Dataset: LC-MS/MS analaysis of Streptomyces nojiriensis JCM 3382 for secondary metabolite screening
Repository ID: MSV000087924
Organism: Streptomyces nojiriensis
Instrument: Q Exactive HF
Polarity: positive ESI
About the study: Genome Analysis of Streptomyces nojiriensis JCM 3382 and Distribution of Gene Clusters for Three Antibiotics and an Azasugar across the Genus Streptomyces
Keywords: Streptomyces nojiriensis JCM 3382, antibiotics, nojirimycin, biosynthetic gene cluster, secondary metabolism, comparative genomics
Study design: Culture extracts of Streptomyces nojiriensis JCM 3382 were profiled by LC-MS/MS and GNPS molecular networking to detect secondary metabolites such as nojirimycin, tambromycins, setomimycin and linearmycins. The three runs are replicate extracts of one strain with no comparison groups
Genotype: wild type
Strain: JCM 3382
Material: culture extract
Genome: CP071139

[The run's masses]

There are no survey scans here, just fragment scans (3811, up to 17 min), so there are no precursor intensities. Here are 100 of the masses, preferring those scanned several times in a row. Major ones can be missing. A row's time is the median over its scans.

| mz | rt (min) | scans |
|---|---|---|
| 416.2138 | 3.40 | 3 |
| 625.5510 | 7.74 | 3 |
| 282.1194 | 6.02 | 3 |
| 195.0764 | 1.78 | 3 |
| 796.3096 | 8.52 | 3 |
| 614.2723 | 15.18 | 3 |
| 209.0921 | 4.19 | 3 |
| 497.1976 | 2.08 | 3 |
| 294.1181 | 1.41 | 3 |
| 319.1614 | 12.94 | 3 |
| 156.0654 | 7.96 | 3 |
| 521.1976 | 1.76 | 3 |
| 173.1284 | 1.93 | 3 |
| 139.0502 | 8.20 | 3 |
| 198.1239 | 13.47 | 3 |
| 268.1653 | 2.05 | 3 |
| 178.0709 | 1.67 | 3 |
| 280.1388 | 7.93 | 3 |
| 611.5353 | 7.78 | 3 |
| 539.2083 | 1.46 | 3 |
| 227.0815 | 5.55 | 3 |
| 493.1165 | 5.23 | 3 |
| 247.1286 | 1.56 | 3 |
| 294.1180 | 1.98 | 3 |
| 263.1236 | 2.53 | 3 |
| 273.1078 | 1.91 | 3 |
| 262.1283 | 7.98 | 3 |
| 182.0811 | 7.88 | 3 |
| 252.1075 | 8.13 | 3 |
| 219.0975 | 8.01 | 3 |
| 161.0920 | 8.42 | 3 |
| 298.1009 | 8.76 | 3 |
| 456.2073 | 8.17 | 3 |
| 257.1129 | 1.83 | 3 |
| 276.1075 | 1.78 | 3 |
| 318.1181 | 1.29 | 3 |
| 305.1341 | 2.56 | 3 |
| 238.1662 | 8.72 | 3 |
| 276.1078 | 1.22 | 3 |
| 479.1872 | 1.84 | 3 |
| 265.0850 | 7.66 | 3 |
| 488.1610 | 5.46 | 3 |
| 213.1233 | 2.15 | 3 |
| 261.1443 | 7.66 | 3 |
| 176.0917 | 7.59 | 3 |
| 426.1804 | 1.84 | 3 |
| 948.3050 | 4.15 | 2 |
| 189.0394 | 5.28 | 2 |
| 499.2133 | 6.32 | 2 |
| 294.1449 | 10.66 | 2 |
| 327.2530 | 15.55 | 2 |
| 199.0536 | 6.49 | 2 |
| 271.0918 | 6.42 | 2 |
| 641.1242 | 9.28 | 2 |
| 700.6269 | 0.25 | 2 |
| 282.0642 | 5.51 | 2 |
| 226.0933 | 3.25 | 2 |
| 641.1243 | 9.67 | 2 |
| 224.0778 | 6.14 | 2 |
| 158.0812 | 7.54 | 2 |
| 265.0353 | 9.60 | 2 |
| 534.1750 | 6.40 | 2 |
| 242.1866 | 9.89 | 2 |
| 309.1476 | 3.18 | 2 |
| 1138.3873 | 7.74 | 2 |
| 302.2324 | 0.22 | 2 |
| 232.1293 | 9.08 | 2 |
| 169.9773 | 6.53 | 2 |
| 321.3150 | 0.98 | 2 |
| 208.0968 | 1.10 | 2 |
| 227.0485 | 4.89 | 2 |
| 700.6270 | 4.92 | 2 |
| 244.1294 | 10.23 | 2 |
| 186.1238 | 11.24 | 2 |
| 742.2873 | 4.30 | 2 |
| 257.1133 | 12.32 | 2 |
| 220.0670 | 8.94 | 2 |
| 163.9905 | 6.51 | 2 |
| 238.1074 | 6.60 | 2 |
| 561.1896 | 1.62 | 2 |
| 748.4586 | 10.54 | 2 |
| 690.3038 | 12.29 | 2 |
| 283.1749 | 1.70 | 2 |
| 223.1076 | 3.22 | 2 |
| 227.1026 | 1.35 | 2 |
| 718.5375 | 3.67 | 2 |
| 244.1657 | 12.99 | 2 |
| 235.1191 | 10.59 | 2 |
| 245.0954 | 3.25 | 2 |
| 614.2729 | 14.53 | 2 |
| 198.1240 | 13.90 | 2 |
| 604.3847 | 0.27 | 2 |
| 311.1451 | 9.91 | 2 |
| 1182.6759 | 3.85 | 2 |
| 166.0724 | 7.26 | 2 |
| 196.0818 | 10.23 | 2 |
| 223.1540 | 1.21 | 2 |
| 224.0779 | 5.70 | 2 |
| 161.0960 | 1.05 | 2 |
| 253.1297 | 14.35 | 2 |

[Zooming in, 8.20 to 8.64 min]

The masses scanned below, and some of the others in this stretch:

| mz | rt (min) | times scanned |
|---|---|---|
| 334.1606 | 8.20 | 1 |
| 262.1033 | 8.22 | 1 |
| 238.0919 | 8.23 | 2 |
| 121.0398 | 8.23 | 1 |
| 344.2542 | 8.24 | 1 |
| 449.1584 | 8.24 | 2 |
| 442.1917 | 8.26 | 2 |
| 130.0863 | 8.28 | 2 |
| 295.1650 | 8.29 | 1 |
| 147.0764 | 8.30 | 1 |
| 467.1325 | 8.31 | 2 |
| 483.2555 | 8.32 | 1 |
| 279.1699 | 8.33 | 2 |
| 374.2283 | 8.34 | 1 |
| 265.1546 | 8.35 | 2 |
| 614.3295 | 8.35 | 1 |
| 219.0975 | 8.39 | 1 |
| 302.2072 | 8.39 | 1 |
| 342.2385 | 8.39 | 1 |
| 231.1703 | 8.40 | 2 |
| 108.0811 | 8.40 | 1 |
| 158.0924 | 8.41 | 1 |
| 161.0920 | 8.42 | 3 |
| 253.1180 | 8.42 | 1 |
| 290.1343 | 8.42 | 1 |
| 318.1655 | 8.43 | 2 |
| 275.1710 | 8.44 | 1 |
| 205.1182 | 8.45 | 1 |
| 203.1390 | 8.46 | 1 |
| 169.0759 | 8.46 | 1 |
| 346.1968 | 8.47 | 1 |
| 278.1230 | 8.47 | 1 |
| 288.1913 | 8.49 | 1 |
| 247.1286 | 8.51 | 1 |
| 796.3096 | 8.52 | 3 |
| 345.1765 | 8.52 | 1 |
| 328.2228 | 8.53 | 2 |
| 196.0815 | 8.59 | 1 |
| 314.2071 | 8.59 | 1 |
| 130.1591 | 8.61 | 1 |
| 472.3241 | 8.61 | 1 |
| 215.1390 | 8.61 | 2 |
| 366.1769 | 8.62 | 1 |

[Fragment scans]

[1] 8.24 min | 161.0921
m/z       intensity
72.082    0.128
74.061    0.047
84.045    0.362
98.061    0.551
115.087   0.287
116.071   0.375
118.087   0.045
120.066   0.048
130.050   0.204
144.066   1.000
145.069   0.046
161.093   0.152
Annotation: Tentatively 5-amino-2-(methylamino)-5-oxopentanoic acid, CNC(CCC(N)=O)C(=O)O (C6H12N2O3, [M+H]+). Likely class: Carboxylic acids and derivatives.
Candidates for C6H12N2O3 [M+H]+, with the chance of each:
  5-amino-2-(methylamino)-5-oxopentanoic acid, CNC(CCC(N)=O)C(=O)O 0.65
  other 0.35
Peak formulas, by exact mass:
  m/z 161.093 C6H13N2O3+ precursor
  m/z 144.066 C6H10NO3+
  m/z 130.050 C5H8NO3+
  m/z 120.066 C4H10NO3+
  m/z 118.087 C5H12NO2+
  m/z 116.071 C5H10NO2+
  m/z 115.087 C5H11N2O+
  m/z 98.061 C5H8NO+
  m/z 84.045 C4H6NO+
  m/z 74.061 C3H8NO+
  m/z 72.082 C4H10N+

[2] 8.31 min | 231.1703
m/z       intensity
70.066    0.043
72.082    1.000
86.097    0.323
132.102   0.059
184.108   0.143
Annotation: Ion C11H23N2O3+, likely [M+H]+ of C11H22N2O3; structure open. Likely class: Carboxylic acids and derivatives.
Candidates for C11H22N2O3 [M+H]+, with the chance of each:
  Valylleucine, CC(C)CC(NC(=O)C(N)C(C)C)C(=O)O 0.08
  ValylIsoleucine, CCC(C)C(NC(=O)C(N)C(C)C)C(=O)O 0.05
  other 0.87
Peak formulas, by exact mass:
  m/z 132.102 C6H14NO2+
  m/z 86.097 C5H12N+
  m/z 72.082 C4H10N+
  m/z 70.066 C4H8N+

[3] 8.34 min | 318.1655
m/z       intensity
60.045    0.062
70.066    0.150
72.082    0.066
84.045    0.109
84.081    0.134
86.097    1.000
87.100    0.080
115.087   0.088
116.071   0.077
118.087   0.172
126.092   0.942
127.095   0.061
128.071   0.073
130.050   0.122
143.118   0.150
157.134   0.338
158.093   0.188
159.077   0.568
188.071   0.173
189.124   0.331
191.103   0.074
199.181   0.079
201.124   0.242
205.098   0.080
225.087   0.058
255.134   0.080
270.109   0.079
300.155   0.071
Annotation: Ion C13H24N3O6+, likely [M+H]+ of C13H23N3O6; structure open. This scan alone may not settle the call.
Candidates for C13H23N3O6 [M+H]+, with the chance of each:
  Leu-Gly-Glu, CC(C)CC(N)C(=O)NCC(=O)NC(CCC(=O)O)C(=O)O 0.04
  Gly-Ile-Glu, CCC(C)C(NC(=O)CN)C(=O)NC(CCC(=O)O)C(=O)O 0.03
  Ala-Val-Glu, CC(N)C(=O)NC(C(=O)NC(CCC(=O)O)C(=O)O)C(C)C 0.03
  Gly-Leu-Glu, CC(C)CC(NC(=O)CN)C(=O)NC(CCC(=O)O)C(=O)O 0.03
  other 0.87
Peak formulas, by exact mass:
  m/z 270.109 C11H16N3O5+
  m/z 255.134 C12H19N2O4+
  m/z 225.087 C10H13N2O4+
  m/z 205.098 C11H13N2O2+
  m/z 201.124 C9H17N2O3+
  m/z 199.181 C11H23N2O+
  m/z 191.103 C7H15N2O4+
  m/z 189.124 C8H17N2O3+
  m/z 188.071 C11H10NO2+
  m/z 159.077 C6H11N2O3+
  m/z 158.093 C6H12N3O2+
  m/z 157.134 C8H17N2O+
  m/z 143.118 C7H15N2O+
  m/z 130.050 C5H8NO3+
  m/z 128.071 C6H10NO2+
  m/z 126.092 C7H12NO+
  m/z 118.087 C5H12NO2+
  m/z 116.071 C5H10NO2+
  m/z 115.087 C5H11N2O+
  m/z 86.097 C5H12N+
  m/z 84.081 C5H10N+
  m/z 84.045 C4H6NO+
  m/z 72.082 C4H10N+
  m/z 70.066 C4H8N+
  m/z 60.045 C2H6NO+

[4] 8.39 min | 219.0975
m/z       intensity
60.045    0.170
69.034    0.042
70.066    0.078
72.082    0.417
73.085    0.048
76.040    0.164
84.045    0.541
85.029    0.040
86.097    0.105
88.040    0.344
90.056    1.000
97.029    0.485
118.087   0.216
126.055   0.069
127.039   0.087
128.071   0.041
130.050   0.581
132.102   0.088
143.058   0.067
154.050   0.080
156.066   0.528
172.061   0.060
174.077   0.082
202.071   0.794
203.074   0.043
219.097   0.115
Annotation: Ion C8H15N2O5+, likely [M+H]+ of C8H14N2O5; structure open. Likely class: Carboxylic acids and derivatives.
Candidates for C8H14N2O5 [M+H]+, with the chance of each:
  CC(NC(=O)CCC(N)C(=O)O)C(=O)O 0.35
  other 0.65
Peak formulas, by exact mass:
  m/z 219.097 C8H15N2O5+ precursor
  m/z 202.071 C8H12NO5+
  m/z 174.077 C7H12NO4+
  m/z 172.061 C7H10NO4+
  m/z 156.066 C7H10NO3+
  m/z 154.050 C7H8NO3+
  m/z 132.102 C6H14NO2+
  m/z 130.050 C5H8NO3+
  m/z 128.071 C6H10NO2+
  m/z 127.039 C6H7O3+
  m/z 126.055 C6H8NO2+
  m/z 118.087 C5H12NO2+
  m/z 97.029 C5H5O2+
  m/z 90.056 C3H8NO2+
  m/z 88.040 C3H6NO2+
  m/z 86.097 C5H12N+
  m/z 85.029 C4H5O2+
  m/z 84.045 C4H6NO+
  m/z 76.040 C2H6NO2+
  m/z 72.082 C4H10N+
  m/z 70.066 C4H8N+
  m/z 69.034 C4H5O+
  m/z 60.045 C2H6NO+

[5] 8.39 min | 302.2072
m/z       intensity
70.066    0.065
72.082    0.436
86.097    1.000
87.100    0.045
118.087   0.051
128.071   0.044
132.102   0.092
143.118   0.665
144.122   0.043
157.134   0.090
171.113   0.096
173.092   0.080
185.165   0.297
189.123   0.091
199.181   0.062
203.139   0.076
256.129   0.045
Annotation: Ion C14H28N3O4+, likely [M+H]+ of C14H27N3O4; structure open.
Peak formulas, by exact mass:
  m/z 203.139 C9H19N2O3+
  m/z 199.181 C11H23N2O+
  m/z 189.123 C8H17N2O3+
  m/z 185.165 C10H21N2O+
  m/z 173.092 C7H13N2O3+
  m/z 171.113 C8H15N2O2+
  m/z 157.134 C8H17N2O+
  m/z 143.118 C7H15N2O+
  m/z 132.102 C6H14NO2+
  m/z 128.071 C6H10NO2+
  m/z 118.087 C5H12NO2+
  m/z 86.097 C5H12N+
  m/z 72.082 C4H10N+
  m/z 70.066 C4H8N+

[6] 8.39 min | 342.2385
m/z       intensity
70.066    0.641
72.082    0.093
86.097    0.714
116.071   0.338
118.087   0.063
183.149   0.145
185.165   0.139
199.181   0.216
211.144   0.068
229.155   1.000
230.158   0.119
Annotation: diprotin A, CCC(C)C(N)C(=O)N1CCCC1C(=O)NC(C(=O)O)C(C)CC or a close isomer (C17H31N3O4, [M+H]+). Likely class: Carboxylic acids and derivatives.
Candidates for C17H31N3O4 [M+H]+, with the chance of each:
  diprotin A, CCC(C)C(N)C(=O)N1CCCC1C(=O)NC(C(=O)O)C(C)CC 0.14
  Leu-Pro-Ile, CCC(C)C(NC(=O)C1CCCN1C(=O)C(N)CC(C)C)C(=O)O 0.04
  Ile-Pro-Leu, CCC(C)C(N)C(=O)N1CCCC1C(=O)NC(CC(C)C)C(=O)O 0.04
  other 0.78
Peak formulas, by exact mass:
  m/z 229.155 C11H21N2O3+
  m/z 211.144 C11H19N2O2+
  m/z 199.181 C11H23N2O+
  m/z 185.165 C10H21N2O+
  m/z 183.149 C10H19N2O+
  m/z 118.087 C5H12NO2+
  m/z 116.071 C5H10NO2+
  m/z 86.097 C5H12N+
  m/z 72.082 C4H10N+
  m/z 70.066 C4H8N+

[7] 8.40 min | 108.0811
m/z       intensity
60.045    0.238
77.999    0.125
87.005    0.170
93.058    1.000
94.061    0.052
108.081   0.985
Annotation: Ion C7H10N+, likely [M+H]+ of C7H9N; structure open.
Candidates for C7H9N [M+H]+, with the chance of each:
  N-Methylaniline, CNc1ccccc1 0.11
  4-ethylpyridine, CCc1ccncc1 0.06
  o-Toluidine, Cc1ccccc1N 0.06
  3-ethylpyridine, CCc1cccnc1 0.05
  other 0.72
Peak formulas, by exact mass:
  m/z 108.081 C7H10N+ precursor
  m/z 93.058 C6H7N+•

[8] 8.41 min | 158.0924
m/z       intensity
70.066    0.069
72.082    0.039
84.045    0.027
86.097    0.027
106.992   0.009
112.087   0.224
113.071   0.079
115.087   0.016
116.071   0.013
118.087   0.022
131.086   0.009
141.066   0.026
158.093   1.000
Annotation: Ion C6H12N3O2+, likely [M+H]+ of C6H11N3O2; structure open. Likely class: Carboxylic acids and derivatives.
Candidates for C6H11N3O2 [M+H]+, with the chance of each:
  NC1=NCCCC(C(=O)O)N1 0.16
  2-amino-3-(4,5-dihydro-1H-imidazol-5-yl)propanoic acid, NC(CC1CN=CN1)C(=O)O 0.05
  other 0.79
Peak formulas, by exact mass:
  m/z 158.093 C6H12N3O2+ precursor
  m/z 141.066 C6H9N2O2+
  m/z 118.087 C5H12NO2+
  m/z 116.071 C5H10NO2+
  m/z 115.087 C5H11N2O+
  m/z 113.071 C5H9N2O+
  m/z 112.087 C5H10N3+
  m/z 86.097 C5H12N+
  m/z 84.045 C4H6NO+
  m/z 72.082 C4H10N+
  m/z 70.066 C4H8N+

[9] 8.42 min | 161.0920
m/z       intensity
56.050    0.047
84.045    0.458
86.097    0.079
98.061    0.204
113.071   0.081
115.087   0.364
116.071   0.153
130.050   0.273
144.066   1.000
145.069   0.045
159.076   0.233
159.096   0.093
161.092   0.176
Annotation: The ion is C6H13N2O3+. Likely class: Carboxylic acids and derivatives.
Peak formulas, by exact mass:
  m/z 161.092 C6H13N2O3+ precursor
  m/z 144.066 C6H10NO3+
  m/z 130.050 C5H8NO3+
  m/z 116.071 C5H10NO2+
  m/z 115.087 C5H11N2O+
  m/z 113.071 C5H9N2O+
  m/z 98.061 C5H8NO+
  m/z 86.097 C5H12N+
  m/z 84.045 C4H6NO+
  m/z 56.050 C3H6N+

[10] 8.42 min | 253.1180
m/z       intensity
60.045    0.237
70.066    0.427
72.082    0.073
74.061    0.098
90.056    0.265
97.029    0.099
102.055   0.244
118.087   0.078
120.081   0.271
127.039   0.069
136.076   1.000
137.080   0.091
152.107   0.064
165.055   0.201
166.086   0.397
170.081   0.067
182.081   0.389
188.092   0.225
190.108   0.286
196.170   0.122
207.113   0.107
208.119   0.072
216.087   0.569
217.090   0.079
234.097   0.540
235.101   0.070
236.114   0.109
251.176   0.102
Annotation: Best ion formula, uncertain: C12H17N2O4+. This spectrum alone may not be enough to confirm it.
Candidates for C12H16N2O4 [M+H]+, with the chance of each:
  CC(N)C(=O)NC(Cc1ccc(O)cc1)C(=O)O 0.30
  CNCC(=O)NC(Cc1ccc(O)cc1)C(=O)O 0.05
  H-Beta-Ala-Tyr-OH, NCCC(=O)NC(Cc1ccc(O)cc1)C(=O)O 0.03
  other 0.62
Peak formulas, by exact mass:
  m/z 207.113 C11H15N2O2+
  m/z 188.092 C8H14NO4+
  m/z 182.081 C9H12NO3+
  m/z 170.081 C8H12NO3+
  m/z 166.086 C9H12NO2+
  m/z 165.055 C9H9O3+
  m/z 152.107 C9H14NO+
  m/z 136.076 C8H10NO+
  m/z 127.039 C6H7O3+
  m/z 120.081 C8H10N+
  m/z 118.087 C5H12NO2+
  m/z 102.055 C4H8NO2+
  m/z 97.029 C5H5O2+
  m/z 90.056 C3H8NO2+
  m/z 74.061 C3H8NO+
  m/z 72.082 C4H10N+
  m/z 70.066 C4H8N+
  m/z 60.045 C2H6NO+

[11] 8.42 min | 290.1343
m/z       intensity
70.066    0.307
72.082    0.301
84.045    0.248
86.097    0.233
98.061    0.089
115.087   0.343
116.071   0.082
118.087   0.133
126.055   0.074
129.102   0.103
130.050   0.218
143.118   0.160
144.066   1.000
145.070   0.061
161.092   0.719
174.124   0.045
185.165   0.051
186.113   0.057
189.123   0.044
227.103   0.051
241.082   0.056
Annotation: Ion C11H20N3O6+, likely [M+H]+ of C11H19N3O6; structure open. Likely class: Carboxylic acids and derivatives.
Peak formulas, by exact mass:
  m/z 241.082 C10H13N2O5+
  m/z 227.103 C10H15N2O4+
  m/z 189.123 C8H17N2O3+
  m/z 186.113 C9H16NO3+
  m/z 174.124 C7H16N3O2+
  m/z 161.092 C6H13N2O3+
  m/z 144.066 C6H10NO3+
  m/z 143.118 C7H15N2O+
  m/z 130.050 C5H8NO3+
  m/z 129.102 C6H13N2O+
  m/z 126.055 C6H8NO2+
  m/z 118.087 C5H12NO2+
  m/z 116.071 C5H10NO2+
  m/z 115.087 C5H11N2O+
  m/z 98.061 C5H8NO+
  m/z 86.097 C5H12N+
  m/z 84.045 C4H6NO+
  m/z 72.082 C4H10N+
  m/z 70.066 C4H8N+

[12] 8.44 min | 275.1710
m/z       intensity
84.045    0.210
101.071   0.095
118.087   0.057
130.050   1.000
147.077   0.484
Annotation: Best ion formula, uncertain: C11H23N4O4+. Likely class: Carboxylic acids and derivatives.
Peak formulas, by exact mass:
  m/z 147.077 C5H11N2O3+
  m/z 130.050 C5H8NO3+
  m/z 118.087 C5H12NO2+
  m/z 101.071 C4H9N2O+
  m/z 84.045 C4H6NO+

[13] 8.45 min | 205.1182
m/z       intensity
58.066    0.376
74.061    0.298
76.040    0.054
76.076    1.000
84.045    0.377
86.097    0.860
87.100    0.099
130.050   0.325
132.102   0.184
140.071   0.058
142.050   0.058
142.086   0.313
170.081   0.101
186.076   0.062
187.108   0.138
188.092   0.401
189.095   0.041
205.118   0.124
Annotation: Ion C8H17N2O4+, likely [M+H]+ of C8H16N2O4; structure open. Likely class: Carboxylic acids and derivatives.
Peak formulas, by exact mass:
  m/z 205.118 C8H17N2O4+ precursor
  m/z 188.092 C8H14NO4+
  m/z 187.108 C8H15N2O3+
  m/z 170.081 C8H12NO3+
  m/z 142.086 C7H12NO2+
  m/z 142.050 C6H8NO3+
  m/z 140.071 C7H10NO2+
  m/z 132.102 C6H14NO2+
  m/z 130.050 C5H8NO3+
  m/z 86.097 C5H12N+
  m/z 84.045 C4H6NO+
  m/z 76.076 C3H10NO+
  m/z 76.040 C2H6NO2+
  m/z 74.061 C3H8NO+
  m/z 58.066 C3H8N+

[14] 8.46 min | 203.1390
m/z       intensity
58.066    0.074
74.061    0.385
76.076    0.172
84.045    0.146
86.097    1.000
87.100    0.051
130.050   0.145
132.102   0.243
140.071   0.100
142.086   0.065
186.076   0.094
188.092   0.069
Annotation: Ion C9H19N2O3+, likely [M+H]+ of C9H18N2O3; structure open. Likely class: Carboxylic acids and derivatives.
Peak formulas, by exact mass:
  m/z 142.086 C7H12NO2+
  m/z 140.071 C7H10NO2+
  m/z 132.102 C6H14NO2+
  m/z 130.050 C5H8NO3+
  m/z 86.097 C5H12N+
  m/z 84.045 C4H6NO+
  m/z 76.076 C3H10NO+
  m/z 74.061 C3H8NO+
  m/z 58.066 C3H8N+

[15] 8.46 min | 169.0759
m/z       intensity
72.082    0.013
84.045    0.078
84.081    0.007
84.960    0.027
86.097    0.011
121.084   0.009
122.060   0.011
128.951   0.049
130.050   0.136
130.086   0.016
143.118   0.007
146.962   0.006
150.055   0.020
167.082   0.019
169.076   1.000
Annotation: Low-mass fragments fit 86.097 C5H12N+.

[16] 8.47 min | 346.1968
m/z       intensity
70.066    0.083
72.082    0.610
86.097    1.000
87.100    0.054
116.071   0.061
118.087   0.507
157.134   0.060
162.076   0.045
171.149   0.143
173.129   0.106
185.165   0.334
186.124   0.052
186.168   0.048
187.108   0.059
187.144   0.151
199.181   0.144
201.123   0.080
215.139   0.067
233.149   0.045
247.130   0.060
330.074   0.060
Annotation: Ion C15H28N3O6+, likely [M+H]+ of C15H27N3O6; structure open. Likely class: Polypeptides.
Peak formulas, by exact mass:
  m/z 247.130 C10H19N2O5+
  m/z 215.139 C10H19N2O3+
  m/z 201.123 C9H17N2O3+
  m/z 199.181 C11H23N2O+
  m/z 187.144 C9H19N2O2+
  m/z 187.108 C8H15N2O3+
  m/z 186.124 C8H16N3O2+
  m/z 185.165 C10H21N2O+
  m/z 173.129 C8H17N2O2+
  m/z 171.149 C9H19N2O+
  m/z 162.076 C6H12NO4+
  m/z 157.134 C8H17N2O+
  m/z 118.087 C5H12NO2+
  m/z 116.071 C5H10NO2+
  m/z 86.097 C5H12N+
  m/z 72.082 C4H10N+
  m/z 70.066 C4H8N+

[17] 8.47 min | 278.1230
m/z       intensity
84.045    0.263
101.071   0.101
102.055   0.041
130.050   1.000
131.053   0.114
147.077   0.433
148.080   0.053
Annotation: Low-mass fragments fit 147.077 C5H11N2O3+, 130.050 C5H8NO3+, 101.071 C4H9N2O+, 84.045 C4H6NO+.

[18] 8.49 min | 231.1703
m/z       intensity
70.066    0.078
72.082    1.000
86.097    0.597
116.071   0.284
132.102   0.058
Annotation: Ion C11H23N2O3+, likely [M+H]+ of C11H22N2O3; structure open. Likely class: Carboxylic acids and derivatives.
Peak formulas, by exact mass:
  m/z 132.102 C6H14NO2+
  m/z 116.071 C5H10NO2+
  m/z 86.097 C5H12N+
  m/z 72.082 C4H10N+
  m/z 70.066 C4H8N+

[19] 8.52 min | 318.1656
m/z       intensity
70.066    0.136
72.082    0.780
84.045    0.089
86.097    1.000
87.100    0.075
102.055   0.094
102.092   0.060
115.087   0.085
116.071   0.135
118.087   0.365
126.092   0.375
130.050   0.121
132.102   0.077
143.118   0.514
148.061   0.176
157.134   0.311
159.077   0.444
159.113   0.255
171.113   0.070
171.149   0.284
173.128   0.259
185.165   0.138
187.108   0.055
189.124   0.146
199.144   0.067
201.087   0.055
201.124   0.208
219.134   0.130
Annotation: Ion C13H24N3O6+, likely [M+H]+ of C13H23N3O6; structure open.
Candidates for C13H23N3O6 [M+H]+, with the chance of each:
  Leu-Gly-Glu, CC(C)CC(N)C(=O)NCC(=O)NC(CCC(=O)O)C(=O)O 0.05
  Gly-Ile-Glu, CCC(C)C(NC(=O)CN)C(=O)NC(CCC(=O)O)C(=O)O 0.04
  Ala-Val-Glu, CC(N)C(=O)NC(C(=O)NC(CCC(=O)O)C(=O)O)C(C)C 0.04
  Gly-Leu-Glu, CC(C)CC(NC(=O)CN)C(=O)NC(CCC(=O)O)C(=O)O 0.03
  other 0.84
Peak formulas, by exact mass:
  m/z 219.134 C9H19N2O4+
  m/z 201.124 C9H17N2O3+
  m/z 201.087 C8H13N2O4+
  m/z 199.144 C10H19N2O2+
  m/z 189.124 C8H17N2O3+
  m/z 187.108 C8H15N2O3+
  m/z 185.165 C10H21N2O+
  m/z 173.128 C8H17N2O2+
  m/z 171.149 C9H19N2O+
  m/z 171.113 C8H15N2O2+
  m/z 159.113 C7H15N2O2+
  m/z 159.077 C6H11N2O3+
  m/z 157.134 C8H17N2O+
  m/z 148.061 C5H10NO4+
  m/z 143.118 C7H15N2O+
  m/z 132.102 C6H14NO2+
  m/z 130.050 C5H8NO3+
  m/z 126.092 C7H12NO+
  m/z 118.087 C5H12NO2+
  m/z 116.071 C5H10NO2+
  m/z 115.087 C5H11N2O+
  m/z 102.092 C5H12NO+
  m/z 102.055 C4H8NO2+
  m/z 86.097 C5H12N+
  m/z 84.045 C4H6NO+
  m/z 72.082 C4H10N+
  m/z 70.066 C4H8N+

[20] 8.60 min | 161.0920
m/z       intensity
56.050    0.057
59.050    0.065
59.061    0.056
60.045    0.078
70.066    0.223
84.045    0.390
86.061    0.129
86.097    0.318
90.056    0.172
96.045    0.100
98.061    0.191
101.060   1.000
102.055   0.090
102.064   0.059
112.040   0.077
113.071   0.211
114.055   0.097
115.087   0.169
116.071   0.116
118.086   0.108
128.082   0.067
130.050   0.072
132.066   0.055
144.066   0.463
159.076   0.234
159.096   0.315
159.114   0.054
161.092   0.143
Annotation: Ion C6H13N2O3+, likely [M+H]+ of C6H12N2O3; structure open.
Peak formulas, by exact mass:
  m/z 161.092 C6H13N2O3+ precursor
  m/z 144.066 C6H10NO3+
  m/z 132.066 C5H10NO3+
  m/z 130.050 C5H8NO3+
  m/z 118.086 C5H12NO2+
  m/z 116.071 C5H10NO2+
  m/z 115.087 C5H11N2O+
  m/z 114.055 C5H8NO2+
  m/z 113.071 C5H9N2O+
  m/z 112.040 C5H6NO2+
  m/z 102.055 C4H8NO2+
  m/z 101.060 C5H9O2+
  m/z 98.061 C5H8NO+
  m/z 96.045 C5H6NO+
  m/z 90.056 C3H8NO2+
  m/z 86.097 C5H12N+
  m/z 86.061 C4H8NO+
  m/z 84.045 C4H6NO+
  m/z 70.066 C4H8N+
  m/z 60.045 C2H6NO+
  m/z 59.061 C2H7N2+
  m/z 59.050 C3H7O+
  m/z 56.050 C3H6N+

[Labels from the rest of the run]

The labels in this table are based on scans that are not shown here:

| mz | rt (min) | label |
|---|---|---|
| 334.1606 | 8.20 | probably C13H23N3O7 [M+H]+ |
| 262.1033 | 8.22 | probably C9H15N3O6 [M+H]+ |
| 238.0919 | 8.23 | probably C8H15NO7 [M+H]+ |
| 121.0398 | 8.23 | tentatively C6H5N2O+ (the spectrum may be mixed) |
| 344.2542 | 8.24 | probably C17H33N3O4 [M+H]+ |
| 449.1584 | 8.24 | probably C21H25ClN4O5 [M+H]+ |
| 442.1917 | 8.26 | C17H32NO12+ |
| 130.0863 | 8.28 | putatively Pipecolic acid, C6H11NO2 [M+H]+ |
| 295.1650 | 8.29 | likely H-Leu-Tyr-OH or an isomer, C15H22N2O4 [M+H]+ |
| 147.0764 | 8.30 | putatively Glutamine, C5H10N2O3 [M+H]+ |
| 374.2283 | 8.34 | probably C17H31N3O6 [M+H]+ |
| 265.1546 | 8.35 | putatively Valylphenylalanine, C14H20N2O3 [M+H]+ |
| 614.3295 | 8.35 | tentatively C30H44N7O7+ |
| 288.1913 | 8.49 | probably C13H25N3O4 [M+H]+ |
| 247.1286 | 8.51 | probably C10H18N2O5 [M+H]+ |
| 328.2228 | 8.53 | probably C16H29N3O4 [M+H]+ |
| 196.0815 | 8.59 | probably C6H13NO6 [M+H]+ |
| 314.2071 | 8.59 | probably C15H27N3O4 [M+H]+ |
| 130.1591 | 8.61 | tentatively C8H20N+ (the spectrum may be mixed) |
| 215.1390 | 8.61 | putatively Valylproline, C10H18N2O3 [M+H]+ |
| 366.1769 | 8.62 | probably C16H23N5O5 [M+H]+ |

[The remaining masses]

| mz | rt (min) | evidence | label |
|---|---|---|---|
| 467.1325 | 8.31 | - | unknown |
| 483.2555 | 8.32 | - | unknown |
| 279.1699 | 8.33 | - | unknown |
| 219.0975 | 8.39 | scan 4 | probably C8H14N2O5 [M+H]+ |
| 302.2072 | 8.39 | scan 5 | probably C14H27N3O4 [M+H]+ |
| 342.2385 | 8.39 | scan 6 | diprotin A or an isomer, C17H31N3O4 [M+H]+ |
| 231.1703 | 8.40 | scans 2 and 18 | probably C11H22N2O3 [M+H]+ |
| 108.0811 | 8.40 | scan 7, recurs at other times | probably C7H9N [M+H]+ (perhaps background, or a peak's tail) |
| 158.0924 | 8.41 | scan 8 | probably C6H11N3O2 [M+H]+ |
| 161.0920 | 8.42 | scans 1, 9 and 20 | tentatively 5-amino-2-(methylamino)-5-oxopentanoic acid, C6H12N2O3 [M+H]+ |
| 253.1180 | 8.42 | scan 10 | tentatively C12H17N2O4+ |
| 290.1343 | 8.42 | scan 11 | probably C11H19N3O6 [M+H]+ |
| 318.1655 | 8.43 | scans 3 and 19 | probably C13H23N3O6 [M+H]+ |
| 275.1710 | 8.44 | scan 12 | tentatively C11H23N4O4+ |
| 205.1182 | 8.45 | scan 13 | probably C8H16N2O4 [M+H]+ |
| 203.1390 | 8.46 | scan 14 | probably C9H18N2O3 [M+H]+ |
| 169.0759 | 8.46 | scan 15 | unknown |
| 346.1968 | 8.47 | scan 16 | probably C15H27N3O6 [M+H]+ |
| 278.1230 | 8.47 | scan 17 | unknown |
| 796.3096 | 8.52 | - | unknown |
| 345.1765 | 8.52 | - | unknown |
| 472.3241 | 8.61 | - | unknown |